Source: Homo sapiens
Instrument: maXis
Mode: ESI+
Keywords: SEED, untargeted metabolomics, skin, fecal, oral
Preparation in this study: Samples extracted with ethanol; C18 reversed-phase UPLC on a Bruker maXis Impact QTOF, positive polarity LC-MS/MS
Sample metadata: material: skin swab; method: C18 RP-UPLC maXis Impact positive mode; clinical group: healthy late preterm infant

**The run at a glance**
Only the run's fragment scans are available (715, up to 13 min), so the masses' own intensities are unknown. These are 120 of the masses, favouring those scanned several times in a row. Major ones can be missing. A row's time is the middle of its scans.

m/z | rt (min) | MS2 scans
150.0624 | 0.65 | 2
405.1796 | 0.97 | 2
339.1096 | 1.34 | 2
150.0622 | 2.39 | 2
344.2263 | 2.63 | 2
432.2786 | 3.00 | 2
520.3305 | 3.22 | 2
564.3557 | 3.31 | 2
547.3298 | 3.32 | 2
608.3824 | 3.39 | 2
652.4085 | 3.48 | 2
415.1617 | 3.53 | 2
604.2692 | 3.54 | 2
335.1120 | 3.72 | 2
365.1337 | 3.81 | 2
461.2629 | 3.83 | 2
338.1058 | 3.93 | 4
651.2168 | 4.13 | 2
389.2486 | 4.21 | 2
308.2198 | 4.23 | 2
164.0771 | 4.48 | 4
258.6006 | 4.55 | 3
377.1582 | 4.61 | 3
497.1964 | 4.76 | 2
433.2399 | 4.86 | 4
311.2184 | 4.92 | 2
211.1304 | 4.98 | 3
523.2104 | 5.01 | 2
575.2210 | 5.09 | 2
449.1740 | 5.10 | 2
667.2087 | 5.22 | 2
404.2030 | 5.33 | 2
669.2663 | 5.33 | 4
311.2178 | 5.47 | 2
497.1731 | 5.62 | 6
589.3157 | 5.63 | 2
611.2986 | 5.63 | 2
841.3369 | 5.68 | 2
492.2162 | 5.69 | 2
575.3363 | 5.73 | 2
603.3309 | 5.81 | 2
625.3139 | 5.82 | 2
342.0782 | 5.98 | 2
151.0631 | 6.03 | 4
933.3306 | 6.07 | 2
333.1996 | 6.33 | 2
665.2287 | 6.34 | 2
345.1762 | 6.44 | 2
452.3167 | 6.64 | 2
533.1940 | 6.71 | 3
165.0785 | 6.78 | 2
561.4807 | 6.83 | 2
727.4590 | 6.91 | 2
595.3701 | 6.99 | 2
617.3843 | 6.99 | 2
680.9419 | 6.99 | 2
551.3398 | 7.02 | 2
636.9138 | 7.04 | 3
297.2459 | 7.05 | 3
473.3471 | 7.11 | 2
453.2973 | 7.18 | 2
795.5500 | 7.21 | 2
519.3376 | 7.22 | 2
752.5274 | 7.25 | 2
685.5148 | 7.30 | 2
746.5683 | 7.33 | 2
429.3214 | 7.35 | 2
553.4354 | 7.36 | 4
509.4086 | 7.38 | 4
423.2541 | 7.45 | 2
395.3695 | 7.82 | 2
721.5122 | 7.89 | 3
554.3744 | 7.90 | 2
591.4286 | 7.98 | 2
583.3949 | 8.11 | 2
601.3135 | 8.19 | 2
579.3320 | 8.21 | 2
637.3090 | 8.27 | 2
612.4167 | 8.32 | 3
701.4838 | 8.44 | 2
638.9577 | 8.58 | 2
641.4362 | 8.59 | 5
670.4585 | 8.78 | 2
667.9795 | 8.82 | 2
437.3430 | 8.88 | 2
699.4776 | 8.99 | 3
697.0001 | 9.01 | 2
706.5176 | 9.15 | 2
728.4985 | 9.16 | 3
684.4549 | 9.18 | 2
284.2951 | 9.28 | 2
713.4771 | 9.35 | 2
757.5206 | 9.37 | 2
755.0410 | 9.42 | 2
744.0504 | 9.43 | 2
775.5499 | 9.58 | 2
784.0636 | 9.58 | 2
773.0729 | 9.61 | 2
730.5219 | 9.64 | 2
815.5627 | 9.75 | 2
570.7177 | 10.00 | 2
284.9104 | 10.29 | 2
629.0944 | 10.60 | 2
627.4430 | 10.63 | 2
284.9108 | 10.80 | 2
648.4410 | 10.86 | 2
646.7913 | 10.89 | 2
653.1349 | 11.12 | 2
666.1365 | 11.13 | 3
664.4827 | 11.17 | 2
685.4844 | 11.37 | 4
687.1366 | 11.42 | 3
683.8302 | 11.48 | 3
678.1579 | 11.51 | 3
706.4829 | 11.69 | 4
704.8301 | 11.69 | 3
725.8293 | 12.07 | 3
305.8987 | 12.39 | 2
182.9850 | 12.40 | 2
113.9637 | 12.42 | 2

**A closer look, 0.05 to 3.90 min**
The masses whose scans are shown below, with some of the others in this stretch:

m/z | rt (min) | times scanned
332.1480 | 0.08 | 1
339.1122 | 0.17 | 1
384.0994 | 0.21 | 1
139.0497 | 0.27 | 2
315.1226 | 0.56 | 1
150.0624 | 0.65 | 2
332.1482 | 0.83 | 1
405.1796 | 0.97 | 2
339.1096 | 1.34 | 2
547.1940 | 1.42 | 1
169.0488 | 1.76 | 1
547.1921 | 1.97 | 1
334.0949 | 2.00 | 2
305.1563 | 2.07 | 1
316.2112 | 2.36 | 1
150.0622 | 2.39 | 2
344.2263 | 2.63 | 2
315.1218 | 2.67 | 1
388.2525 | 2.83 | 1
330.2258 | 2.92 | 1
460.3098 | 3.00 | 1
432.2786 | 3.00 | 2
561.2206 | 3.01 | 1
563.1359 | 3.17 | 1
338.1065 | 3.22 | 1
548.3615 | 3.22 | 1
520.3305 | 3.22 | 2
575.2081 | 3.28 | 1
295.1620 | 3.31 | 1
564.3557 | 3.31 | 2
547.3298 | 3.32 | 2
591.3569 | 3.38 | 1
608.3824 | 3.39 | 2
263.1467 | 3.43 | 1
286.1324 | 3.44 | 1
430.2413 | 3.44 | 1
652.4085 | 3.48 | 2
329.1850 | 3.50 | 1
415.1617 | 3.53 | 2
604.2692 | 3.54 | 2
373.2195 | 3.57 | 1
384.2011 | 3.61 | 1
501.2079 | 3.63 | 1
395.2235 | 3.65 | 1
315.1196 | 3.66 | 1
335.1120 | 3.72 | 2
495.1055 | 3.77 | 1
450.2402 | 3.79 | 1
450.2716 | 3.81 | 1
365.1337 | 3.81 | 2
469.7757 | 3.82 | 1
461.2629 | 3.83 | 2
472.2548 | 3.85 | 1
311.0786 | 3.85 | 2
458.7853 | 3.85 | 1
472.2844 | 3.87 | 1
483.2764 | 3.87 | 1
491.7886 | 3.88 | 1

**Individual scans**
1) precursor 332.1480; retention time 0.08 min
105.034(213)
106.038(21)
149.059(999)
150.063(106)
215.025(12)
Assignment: C18H18O5, seen as [M+NH4]+; assigned to Diethylene glycol dibenzoate, O=C(OCCOCCOC(=O)c1ccccc1)c1ccccc1. (p = 0.97). Class: Benzene and substituted derivatives.
Ranked candidates for C18H18O5 [M+NH4]+:
Diethylene glycol dibenzoate, O=C(OCCOCCOC(=O)c1ccccc1)c1ccccc1, p=0.97
not listed, p=0.03
Peak assignments:
m/z 149.059 C9H9O2+
m/z 105.034 C7H5O+ benzoyl

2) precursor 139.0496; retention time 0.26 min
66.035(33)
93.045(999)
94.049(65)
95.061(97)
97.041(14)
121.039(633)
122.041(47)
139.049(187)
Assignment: C6H6N2O2, seen as [M+H]+. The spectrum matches Urocanic acid, O=C(O)C=Cc1c[nH]cn1 (MSI level 2).
Peak assignments:
m/z 139.049 precursor
m/z 121.039 C6H5N2O+ (loss of H2O)
m/z 97.041 C4H5N2O+ (loss of C2H2O)
m/z 95.061 C5H7N2+ (loss of CO2)
m/z 93.045 C5H5N2+ (loss of CH2O2)
m/z 66.035 C4H4N+ (loss of C2H3NO2)

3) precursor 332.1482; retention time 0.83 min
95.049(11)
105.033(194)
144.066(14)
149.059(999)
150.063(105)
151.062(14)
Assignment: C18H18O5, seen as [M+NH4]+; assigned to Diethylene glycol dibenzoate, O=C(OCCOCCOC(=O)c1ccccc1)c1ccccc1. (p = 0.97). Class: Benzene and substituted derivatives.
Ranked candidates for C18H18O5 [M+NH4]+:
Diethylene glycol dibenzoate, O=C(OCCOCCOC(=O)c1ccccc1)c1ccccc1, p=0.97
not listed, p=0.03
Peak assignments:
m/z 149.059 C9H9O2+
m/z 105.033 C7H5O+ benzoyl

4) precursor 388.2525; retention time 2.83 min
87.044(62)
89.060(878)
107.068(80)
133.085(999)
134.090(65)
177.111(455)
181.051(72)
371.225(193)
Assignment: Likely Octaethylene glycol, OCCOCCOCCOCCOCCOCCOCCOCCO (C16H34O9, [M+NH4]+). (p = 0.89). Class: Organooxygen compounds.
Ranked candidates for C16H34O9 [M+NH4]+:
Octaethylene glycol, OCCOCCOCCOCCOCCOCCOCCOCCO, p=0.89
not listed, p=0.11
Peak assignments:
m/z 371.225 C16H35O9+ (loss of NH3)
m/z 181.051 C9H9O4+
m/z 177.111 C8H17O4+
m/z 133.085 C6H13O3+
m/z 89.060 C4H9O2+
m/z 87.044 C4H7O2+

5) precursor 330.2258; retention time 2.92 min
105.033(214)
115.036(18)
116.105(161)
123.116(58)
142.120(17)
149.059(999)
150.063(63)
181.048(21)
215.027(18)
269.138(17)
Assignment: Best ion formula, uncertain: C17H32NO5+. A better scan would help confirm this. (p = 0.85).
Peak assignments:
m/z 149.059 C9H9O2+
m/z 123.116 C9H15+
m/z 105.033 C7H5O+

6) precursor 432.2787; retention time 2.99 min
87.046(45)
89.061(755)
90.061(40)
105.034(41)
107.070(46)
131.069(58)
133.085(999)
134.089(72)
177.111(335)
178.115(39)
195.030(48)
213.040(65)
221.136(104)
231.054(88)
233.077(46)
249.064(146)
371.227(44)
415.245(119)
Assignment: Likely Nonaethylene glycol, OCCOCCOCCOCCOCCOCCOCCOCCOCCO (C18H38O10, [M+NH4]+). (p = 0.83). Class: Organooxygen compounds.
Ranked candidates for C18H38O10 [M+NH4]+:
Nonaethylene glycol, OCCOCCOCCOCCOCCOCCOCCOCCOCCO, p=0.83
not listed, p=0.17
Peak assignments:
m/z 371.227 C16H35O9+ (loss of C2H7NO)
m/z 221.136 C10H21O5+
m/z 177.111 C8H17O4+
m/z 133.085 C6H13O3+
m/z 131.069 C6H11O3+
m/z 107.070 C4H11O3+
m/z 105.034 C7H5O+
m/z 89.061 C4H9O2+
m/z 87.046 C4H7O2+

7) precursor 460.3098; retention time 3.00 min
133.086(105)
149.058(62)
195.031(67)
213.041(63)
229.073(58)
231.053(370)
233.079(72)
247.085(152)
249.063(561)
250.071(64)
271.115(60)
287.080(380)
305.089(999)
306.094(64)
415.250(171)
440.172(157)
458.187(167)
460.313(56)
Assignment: Best ion formula, uncertain: C20H46NO10+. A better scan would help confirm this. Some main peaks are unassigned, so the spectrum may be mixed.

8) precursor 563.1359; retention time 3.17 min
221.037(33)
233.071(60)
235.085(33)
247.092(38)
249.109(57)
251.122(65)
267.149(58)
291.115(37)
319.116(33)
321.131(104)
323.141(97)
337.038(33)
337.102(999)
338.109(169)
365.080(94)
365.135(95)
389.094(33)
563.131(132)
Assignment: Likely formula C24H28O14 ([M+Na]+, ion C24H28NaO14+). (p = 0.90). Class: Tannins. A better scan would help confirm this.
Ranked candidates for C24H28O14 [M+Na]+:
COc1cc(C(=O)OCC2OC(OC(=O)c3cc(OC)c(O)c(OC)c3)C(O)C(O)C2O)cc(OC)c1O, p=0.31
COc1cc(C(=O)OCC2OC(Oc3c(OC)cc(C(=O)O)cc3OC)C(O)C(O)C2O)cc(OC)c1O, p=0.28
not listed, p=0.41
Peak assignments:
m/z 249.109 C12H18NaO4+

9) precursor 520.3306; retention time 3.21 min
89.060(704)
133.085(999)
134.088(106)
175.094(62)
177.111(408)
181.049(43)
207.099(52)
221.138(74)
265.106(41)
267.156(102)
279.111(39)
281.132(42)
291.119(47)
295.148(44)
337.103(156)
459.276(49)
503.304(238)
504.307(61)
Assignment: C22H46O12, seen as [M+NH4]+; assigned to undecaethylene glycol, OCCOCCOCCOCCOCCOCCOCCOCCOCCOCCOCCO. (p = 0.94). Class: Organooxygen compounds.
Ranked candidates for C22H46O12 [M+NH4]+:
undecaethylene glycol, OCCOCCOCCOCCOCCOCCOCCOCCOCCOCCOCCO, p=0.94
not listed, p=0.06
Peak assignments:
m/z 503.304 C22H47O12+ (loss of NH3)
m/z 459.276 C20H43O11+ (loss of C2H7NO)
m/z 267.156 C15H23O4+
m/z 265.106 C14H17O5+
m/z 221.138 C10H21O5+
m/z 181.049 C9H9O4+
m/z 177.111 C8H17O4+
m/z 133.085 C6H13O3+
m/z 89.060 C4H9O2+

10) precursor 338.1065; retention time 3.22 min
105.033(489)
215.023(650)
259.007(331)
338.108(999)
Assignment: Best ion formula, uncertain: C18H18NaO5+. The selected precursor is its M+1 isotope peak.

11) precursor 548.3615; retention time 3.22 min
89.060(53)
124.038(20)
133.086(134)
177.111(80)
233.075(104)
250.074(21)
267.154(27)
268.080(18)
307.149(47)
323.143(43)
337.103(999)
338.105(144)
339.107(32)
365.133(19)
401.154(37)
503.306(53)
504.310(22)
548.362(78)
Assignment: Composition C24H54NO12+; not identified further. A better scan would help confirm this. Some main peaks are unassigned, so the spectrum may be mixed.

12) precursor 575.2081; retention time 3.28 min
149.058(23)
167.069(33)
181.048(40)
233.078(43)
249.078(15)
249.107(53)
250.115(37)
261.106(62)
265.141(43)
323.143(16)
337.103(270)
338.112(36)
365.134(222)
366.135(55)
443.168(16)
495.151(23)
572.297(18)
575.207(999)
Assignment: Likely Lyoniside, COc1cc(C2c3c(cc(OC)c(O)c3OC)CC(CO)C2COC2OCC(O)C(O)C2O)cc(OC)c1O or a close isomer (C27H36O12, [M+Na]+). A better scan would help confirm this. (p = 0.73).
Ranked candidates for C27H36O12 [M+Na]+:
Lyoniside, COc1cc(C2c3c(cc(OC)c(O)c3OC)CC(CO)C2COC2OCC(O)C(O)C2O)cc(OC)c1O, p=0.21
COc1cc(C2c3c(cc(OC)c(OC4OCC(O)C(O)C4O)c3OC)CC(CO)C2CO)cc(OC)c1O, p=0.04
not listed, p=0.75
Peak assignments:
m/z 575.207 precursor
m/z 443.168 C22H28NaO8+
m/z 365.134 C20H22NaO5+
m/z 337.103 C18H18NaO5+
m/z 323.143 C24H19O+
m/z 249.107 C12H18NaO4+
m/z 249.078 C13H13O5+
m/z 233.078 C11H14NaO4+
m/z 149.058 C7H10NaO2+

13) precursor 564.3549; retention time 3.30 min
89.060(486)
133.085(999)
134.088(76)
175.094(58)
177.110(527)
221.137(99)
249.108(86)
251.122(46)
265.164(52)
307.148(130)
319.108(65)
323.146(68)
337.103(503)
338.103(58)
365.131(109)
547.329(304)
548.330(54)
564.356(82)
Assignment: Likely dodecaethylene glycol, OCCOCCOCCOCCOCCOCCOCCOCCOCCOCCOCCOCCO (C24H50O13, [M+NH4]+). (p = 0.83).
Ranked candidates for C24H50O13 [M+NH4]+:
dodecaethylene glycol, OCCOCCOCCOCCOCCOCCOCCOCCOCCOCCOCCOCCO, p=0.83
not listed, p=0.17
Peak assignments:
m/z 564.356 precursor
m/z 547.329 C24H51O13+ (loss of NH3)
m/z 365.131 C11H25O13+
m/z 265.164 C12H25O6+
m/z 221.137 C10H21O5+
m/z 133.085 C6H13O3+
m/z 89.060 C4H9O2+

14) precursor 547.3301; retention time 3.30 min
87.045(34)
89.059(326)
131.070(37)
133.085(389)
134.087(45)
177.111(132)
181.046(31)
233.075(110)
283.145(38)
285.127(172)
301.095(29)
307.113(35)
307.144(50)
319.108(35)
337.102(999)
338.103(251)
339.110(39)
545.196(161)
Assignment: Elutes with scan 13, and together they fit one molecule, C24H50O13, as [M+NH4]+ there and [M+H]+ here. Likely dodecaethylene glycol, OCCOCCOCCOCCOCCOCCOCCOCCOCCOCCOCCOCCO (C24H50O13, [M+H]+). (p = 0.74). Class: Organooxygen compounds.
Ranked candidates for C24H50O13 [M+H]+:
dodecaethylene glycol, OCCOCCOCCOCCOCCOCCOCCOCCOCCOCCOCCOCCO, p=0.74
not listed, p=0.26
Peak assignments:
m/z 337.102 C9H21O13+
m/z 177.111 C8H17O4+
m/z 133.085 C6H13O3+
m/z 89.059 C4H9O2+

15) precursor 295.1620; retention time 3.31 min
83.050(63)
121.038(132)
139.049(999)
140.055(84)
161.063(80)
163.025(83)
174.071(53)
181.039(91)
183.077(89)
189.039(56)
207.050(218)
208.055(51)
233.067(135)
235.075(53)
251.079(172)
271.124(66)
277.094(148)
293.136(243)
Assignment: Best ion formula, uncertain: C15H23N2O4+. A better scan would help confirm this. (p = 0.81).
Peak assignments:
m/z 183.077 C8H11N2O3+
m/z 139.049 C6H7N2O2+
m/z 121.038 C6H5N2O+
m/z 83.050 C5H7O+

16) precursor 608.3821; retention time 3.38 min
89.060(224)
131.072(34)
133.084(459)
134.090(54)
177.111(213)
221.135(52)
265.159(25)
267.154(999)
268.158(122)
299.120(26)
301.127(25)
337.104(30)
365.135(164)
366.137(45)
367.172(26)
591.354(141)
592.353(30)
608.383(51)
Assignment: Composition C26H58NO14+; not identified further. Some main peaks are unassigned, so the spectrum may be mixed.

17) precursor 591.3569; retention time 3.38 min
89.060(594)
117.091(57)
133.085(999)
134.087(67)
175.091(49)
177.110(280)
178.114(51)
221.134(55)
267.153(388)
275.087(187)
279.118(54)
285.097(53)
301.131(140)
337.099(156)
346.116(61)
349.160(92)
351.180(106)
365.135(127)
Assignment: Likely HO-PEG13-OH, OCCOCCOCCOCCOCCOCCOCCOCCOCCOCCOCCOCCOCCO (C26H54O14, [M+H]+). (p = 0.76). Class: Organooxygen compounds.
Ranked candidates for C26H54O14 [M+H]+:
HO-PEG13-OH, OCCOCCOCCOCCOCCOCCOCCOCCOCCOCCOCCOCCOCCO, p=0.76
not listed, p=0.24
Peak assignments:
m/z 337.099 C9H21O13+
m/z 301.131 C14H21O7+
m/z 285.097 C13H17O7+
m/z 221.134 C17H17+
m/z 133.085 C6H13O3+
m/z 117.091 C6H13O2+
m/z 89.060 C4H9O2+

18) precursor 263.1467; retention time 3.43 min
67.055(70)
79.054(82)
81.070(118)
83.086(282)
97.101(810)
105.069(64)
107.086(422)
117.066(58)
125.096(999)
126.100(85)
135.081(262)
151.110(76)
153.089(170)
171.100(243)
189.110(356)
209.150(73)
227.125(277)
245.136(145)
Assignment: Tentative: MG 9:1;O2 (C12H22O6, [M+H]+).
Peak assignments:
m/z 189.110 C9H17O4+ (loss of C3H6O2)
m/z 171.100 C9H15O3+ (loss of C3H8O3)
m/z 135.081 C9H11O+
m/z 125.096 C8H13O+
m/z 107.086 C8H11+
m/z 97.101 C7H13+
m/z 83.086 C6H11+
m/z 81.070 C6H9+
m/z 79.054 C6H7+
m/z 67.055 C5H7+

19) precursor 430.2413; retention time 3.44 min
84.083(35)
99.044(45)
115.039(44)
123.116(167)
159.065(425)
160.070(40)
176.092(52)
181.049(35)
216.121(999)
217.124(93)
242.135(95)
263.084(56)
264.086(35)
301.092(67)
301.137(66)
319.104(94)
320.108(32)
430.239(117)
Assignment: Likely COC(=O)CCC(=O)OCCN1C(C)(C)CC(OC(=O)CCC(=O)OC)CC1(C)C (C21H35NO8, [M+H]+). (p = 0.77). Class: Carboxylic acids and derivatives.
Ranked candidates for C21H35NO8 [M+H]+:
COC(=O)CCC(=O)OCCN1C(C)(C)CC(OC(=O)CCC(=O)OC)CC1(C)C, p=0.77
not listed, p=0.23
Peak assignments:
m/z 301.092 C13H17O8+
m/z 216.121 C10H18NO4+
m/z 176.092 C7H14NO4+
m/z 159.065 C7H11O4+
m/z 123.116 C9H15+
m/z 115.039 C5H7O3+
m/z 99.044 C5H7O2+

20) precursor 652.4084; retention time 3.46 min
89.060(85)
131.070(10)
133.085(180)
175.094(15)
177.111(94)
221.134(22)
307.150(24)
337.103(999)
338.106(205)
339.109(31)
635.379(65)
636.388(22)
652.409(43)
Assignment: Best ion formula, uncertain: C28H62NO15+.

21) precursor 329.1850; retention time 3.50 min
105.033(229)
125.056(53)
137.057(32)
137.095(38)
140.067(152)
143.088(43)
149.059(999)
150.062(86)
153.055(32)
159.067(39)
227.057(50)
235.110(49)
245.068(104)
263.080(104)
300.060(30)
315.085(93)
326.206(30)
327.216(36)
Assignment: Best ion formula, uncertain: C19H25N2O3+. (p = 0.70).
Peak assignments:
m/z 149.059 C9H9O2+
m/z 143.088 C11H11+
m/z 105.033 C7H5O+

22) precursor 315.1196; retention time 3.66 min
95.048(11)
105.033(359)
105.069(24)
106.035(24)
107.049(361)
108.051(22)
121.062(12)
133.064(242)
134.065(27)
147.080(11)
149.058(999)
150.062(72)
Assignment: C18H18O5, seen as [M+H]+; assigned to Diethylene glycol dibenzoate, O=C(OCCOCCOC(=O)c1ccccc1)c1ccccc1. (p = 0.91). Class: Benzene and substituted derivatives.
Ranked candidates for C18H18O5 [M+H]+:
Diethylene glycol dibenzoate, O=C(OCCOCCOC(=O)c1ccccc1)c1ccccc1, p=0.91
not listed, p=0.09
Peak assignments:
m/z 149.058 C9H9O2+
m/z 133.064 C9H9O+
m/z 107.049 C7H7O+
m/z 105.033 C7H5O+ benzoyl

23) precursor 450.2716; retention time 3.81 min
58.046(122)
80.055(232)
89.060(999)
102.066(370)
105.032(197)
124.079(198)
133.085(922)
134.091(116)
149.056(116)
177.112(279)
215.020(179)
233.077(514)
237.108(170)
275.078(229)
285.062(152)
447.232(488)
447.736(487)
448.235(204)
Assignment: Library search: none. No confident formula. By mass alone: 89.060 C4H9O2+. Often a marker: 89.060 (polyethylene glycol unit); isomers are possible.

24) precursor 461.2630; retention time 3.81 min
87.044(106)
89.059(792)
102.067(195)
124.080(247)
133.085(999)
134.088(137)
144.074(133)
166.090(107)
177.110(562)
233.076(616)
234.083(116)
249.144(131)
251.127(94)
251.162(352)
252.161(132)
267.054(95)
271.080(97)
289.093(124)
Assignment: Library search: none. No confident formula. By mass alone: 89.059 C4H9O2+, 87.044 C4H7O2+. Often a marker: 89.059 (polyethylene glycol unit); isomers are possible.

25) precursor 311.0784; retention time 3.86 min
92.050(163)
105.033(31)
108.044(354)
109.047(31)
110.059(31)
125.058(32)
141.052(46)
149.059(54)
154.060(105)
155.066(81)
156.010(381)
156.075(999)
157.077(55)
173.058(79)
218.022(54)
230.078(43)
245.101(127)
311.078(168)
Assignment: Composition C12H15N4O4S+; not identified further. (p = 1.00).
Peak assignments:
m/z 311.078 precursor
m/z 245.101 C12H13N4O2+ (loss of H2O2S)
m/z 173.058 C6H9N2O4+
m/z 156.075 C6H10N3O2+
m/z 154.060 C6H8N3O2+
m/z 108.044 C6H6NO+
m/z 92.050 C6H6N+

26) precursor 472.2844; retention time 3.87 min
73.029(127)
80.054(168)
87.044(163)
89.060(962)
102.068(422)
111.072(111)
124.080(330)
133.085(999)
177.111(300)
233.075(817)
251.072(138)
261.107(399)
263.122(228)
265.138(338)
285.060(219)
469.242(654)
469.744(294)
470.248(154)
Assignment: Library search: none. No confident formula. By mass alone: 89.060 C4H9O2+, 87.044 C4H7O2+, 73.029 C3H5O2+. Often a marker: 89.060 (polyethylene glycol unit); isomers are possible.

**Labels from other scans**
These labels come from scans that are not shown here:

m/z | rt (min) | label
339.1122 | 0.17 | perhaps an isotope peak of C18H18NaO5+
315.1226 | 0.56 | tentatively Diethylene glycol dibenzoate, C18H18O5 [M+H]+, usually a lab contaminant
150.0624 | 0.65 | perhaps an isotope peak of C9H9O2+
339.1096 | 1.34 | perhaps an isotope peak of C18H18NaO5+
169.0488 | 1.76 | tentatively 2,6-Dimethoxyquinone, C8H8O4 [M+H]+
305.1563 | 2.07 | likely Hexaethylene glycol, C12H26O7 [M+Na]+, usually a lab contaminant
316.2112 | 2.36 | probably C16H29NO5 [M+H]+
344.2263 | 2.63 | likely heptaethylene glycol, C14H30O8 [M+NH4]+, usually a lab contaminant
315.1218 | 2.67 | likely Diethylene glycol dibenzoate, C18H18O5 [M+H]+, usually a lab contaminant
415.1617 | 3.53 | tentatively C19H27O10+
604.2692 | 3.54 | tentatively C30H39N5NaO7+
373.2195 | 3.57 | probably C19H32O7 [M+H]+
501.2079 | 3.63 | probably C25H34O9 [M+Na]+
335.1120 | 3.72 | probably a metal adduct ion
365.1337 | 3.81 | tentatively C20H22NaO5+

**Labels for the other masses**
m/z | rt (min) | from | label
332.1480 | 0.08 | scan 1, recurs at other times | Diethylene glycol dibenzoate, C18H18O5 [M+NH4]+, usually a lab contaminant (perhaps background, or a peak's tail)
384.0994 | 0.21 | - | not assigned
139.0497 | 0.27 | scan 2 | putatively Urocanic acid, C6H6N2O2 [M+H]+
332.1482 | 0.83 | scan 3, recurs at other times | Diethylene glycol dibenzoate, C18H18O5 [M+NH4]+, usually a lab contaminant (perhaps background, or a peak's tail)
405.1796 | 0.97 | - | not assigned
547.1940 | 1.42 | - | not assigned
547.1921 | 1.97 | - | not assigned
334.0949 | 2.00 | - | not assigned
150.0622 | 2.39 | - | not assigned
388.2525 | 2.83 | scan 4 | likely Octaethylene glycol, C16H34O9 [M+NH4]+, usually a lab contaminant
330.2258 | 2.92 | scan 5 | tentatively C17H32NO5+
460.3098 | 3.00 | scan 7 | tentatively C20H46NO10+ (the spectrum may be mixed)
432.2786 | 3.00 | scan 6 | likely Nonaethylene glycol, C18H38O10 [M+NH4]+, usually a lab contaminant
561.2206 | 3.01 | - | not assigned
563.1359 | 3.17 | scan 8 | probably C24H28O14 [M+Na]+
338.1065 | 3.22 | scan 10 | perhaps an isotope peak of C18H18NaO5+
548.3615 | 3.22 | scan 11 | probably C24H54NO12+ (the spectrum may be mixed)
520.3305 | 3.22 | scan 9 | undecaethylene glycol, C22H46O12 [M+NH4]+, usually a lab contaminant
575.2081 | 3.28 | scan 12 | likely Lyoniside or an isomer, C27H36O12 [M+Na]+
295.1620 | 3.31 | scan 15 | tentatively C15H23N2O4+
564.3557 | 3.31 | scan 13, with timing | probably [M+NH4]+ of the molecule that gives 547.3298 (likely dodecaethylene glycol), usually a lab contaminant
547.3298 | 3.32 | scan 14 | likely dodecaethylene glycol, C24H50O13 [M+H]+, usually a lab contaminant
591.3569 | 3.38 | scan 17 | likely HO-PEG13-OH, C26H54O14 [M+H]+, usually a lab contaminant
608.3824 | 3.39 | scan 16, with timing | probably [M+NH4]+ of the molecule that gives 591.3569 (likely HO-PEG13-OH), usually a lab contaminant
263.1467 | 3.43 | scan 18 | tentatively MG 9:1;O2 or an isomer, C12H22O6 [M+H]+
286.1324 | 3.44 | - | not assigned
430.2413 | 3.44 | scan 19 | likely COC(=O)CCC(=O)OCCN1C(C)(C)CC(OC(=O)CCC(=O)OC)CC1(C)C, C21H35NO8 [M+H]+, usually a lab contaminant
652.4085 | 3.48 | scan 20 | tentatively C28H62NO15+
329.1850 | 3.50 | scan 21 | tentatively C19H25N2O3+
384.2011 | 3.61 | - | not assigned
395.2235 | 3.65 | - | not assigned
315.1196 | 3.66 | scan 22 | Diethylene glycol dibenzoate, C18H18O5 [M+H]+, usually a lab contaminant
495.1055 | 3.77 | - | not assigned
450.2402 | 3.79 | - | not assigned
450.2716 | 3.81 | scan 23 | not assigned
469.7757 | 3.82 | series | probably an ethoxylated polymer, one of a series with steps of C2H4O
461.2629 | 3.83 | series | probably an ethoxylated polymer, one of a series with steps of C2H4O
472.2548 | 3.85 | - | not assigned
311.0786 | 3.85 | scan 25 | C12H15N4O4S+
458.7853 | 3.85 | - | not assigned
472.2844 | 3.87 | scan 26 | not assigned
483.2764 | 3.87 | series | probably an ethoxylated polymer, one of a series with steps of C2H4O
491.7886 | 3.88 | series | probably an ethoxylated polymer, one of a series with steps of C2H4O

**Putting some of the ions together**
- At 3.32 min, 2 masses probably come from one molecule, likely dodecaethylene glycol (C24H50O13), usually a lab contaminant: 547.3298 [M+H]+ and 564.3557 [M+NH4]+.
- At 3.38 min, 2 masses probably come from one molecule, likely HO-PEG13-OH (C26H54O14), usually a lab contaminant: 591.3569 [M+H]+ and 608.3824 [M+NH4]+.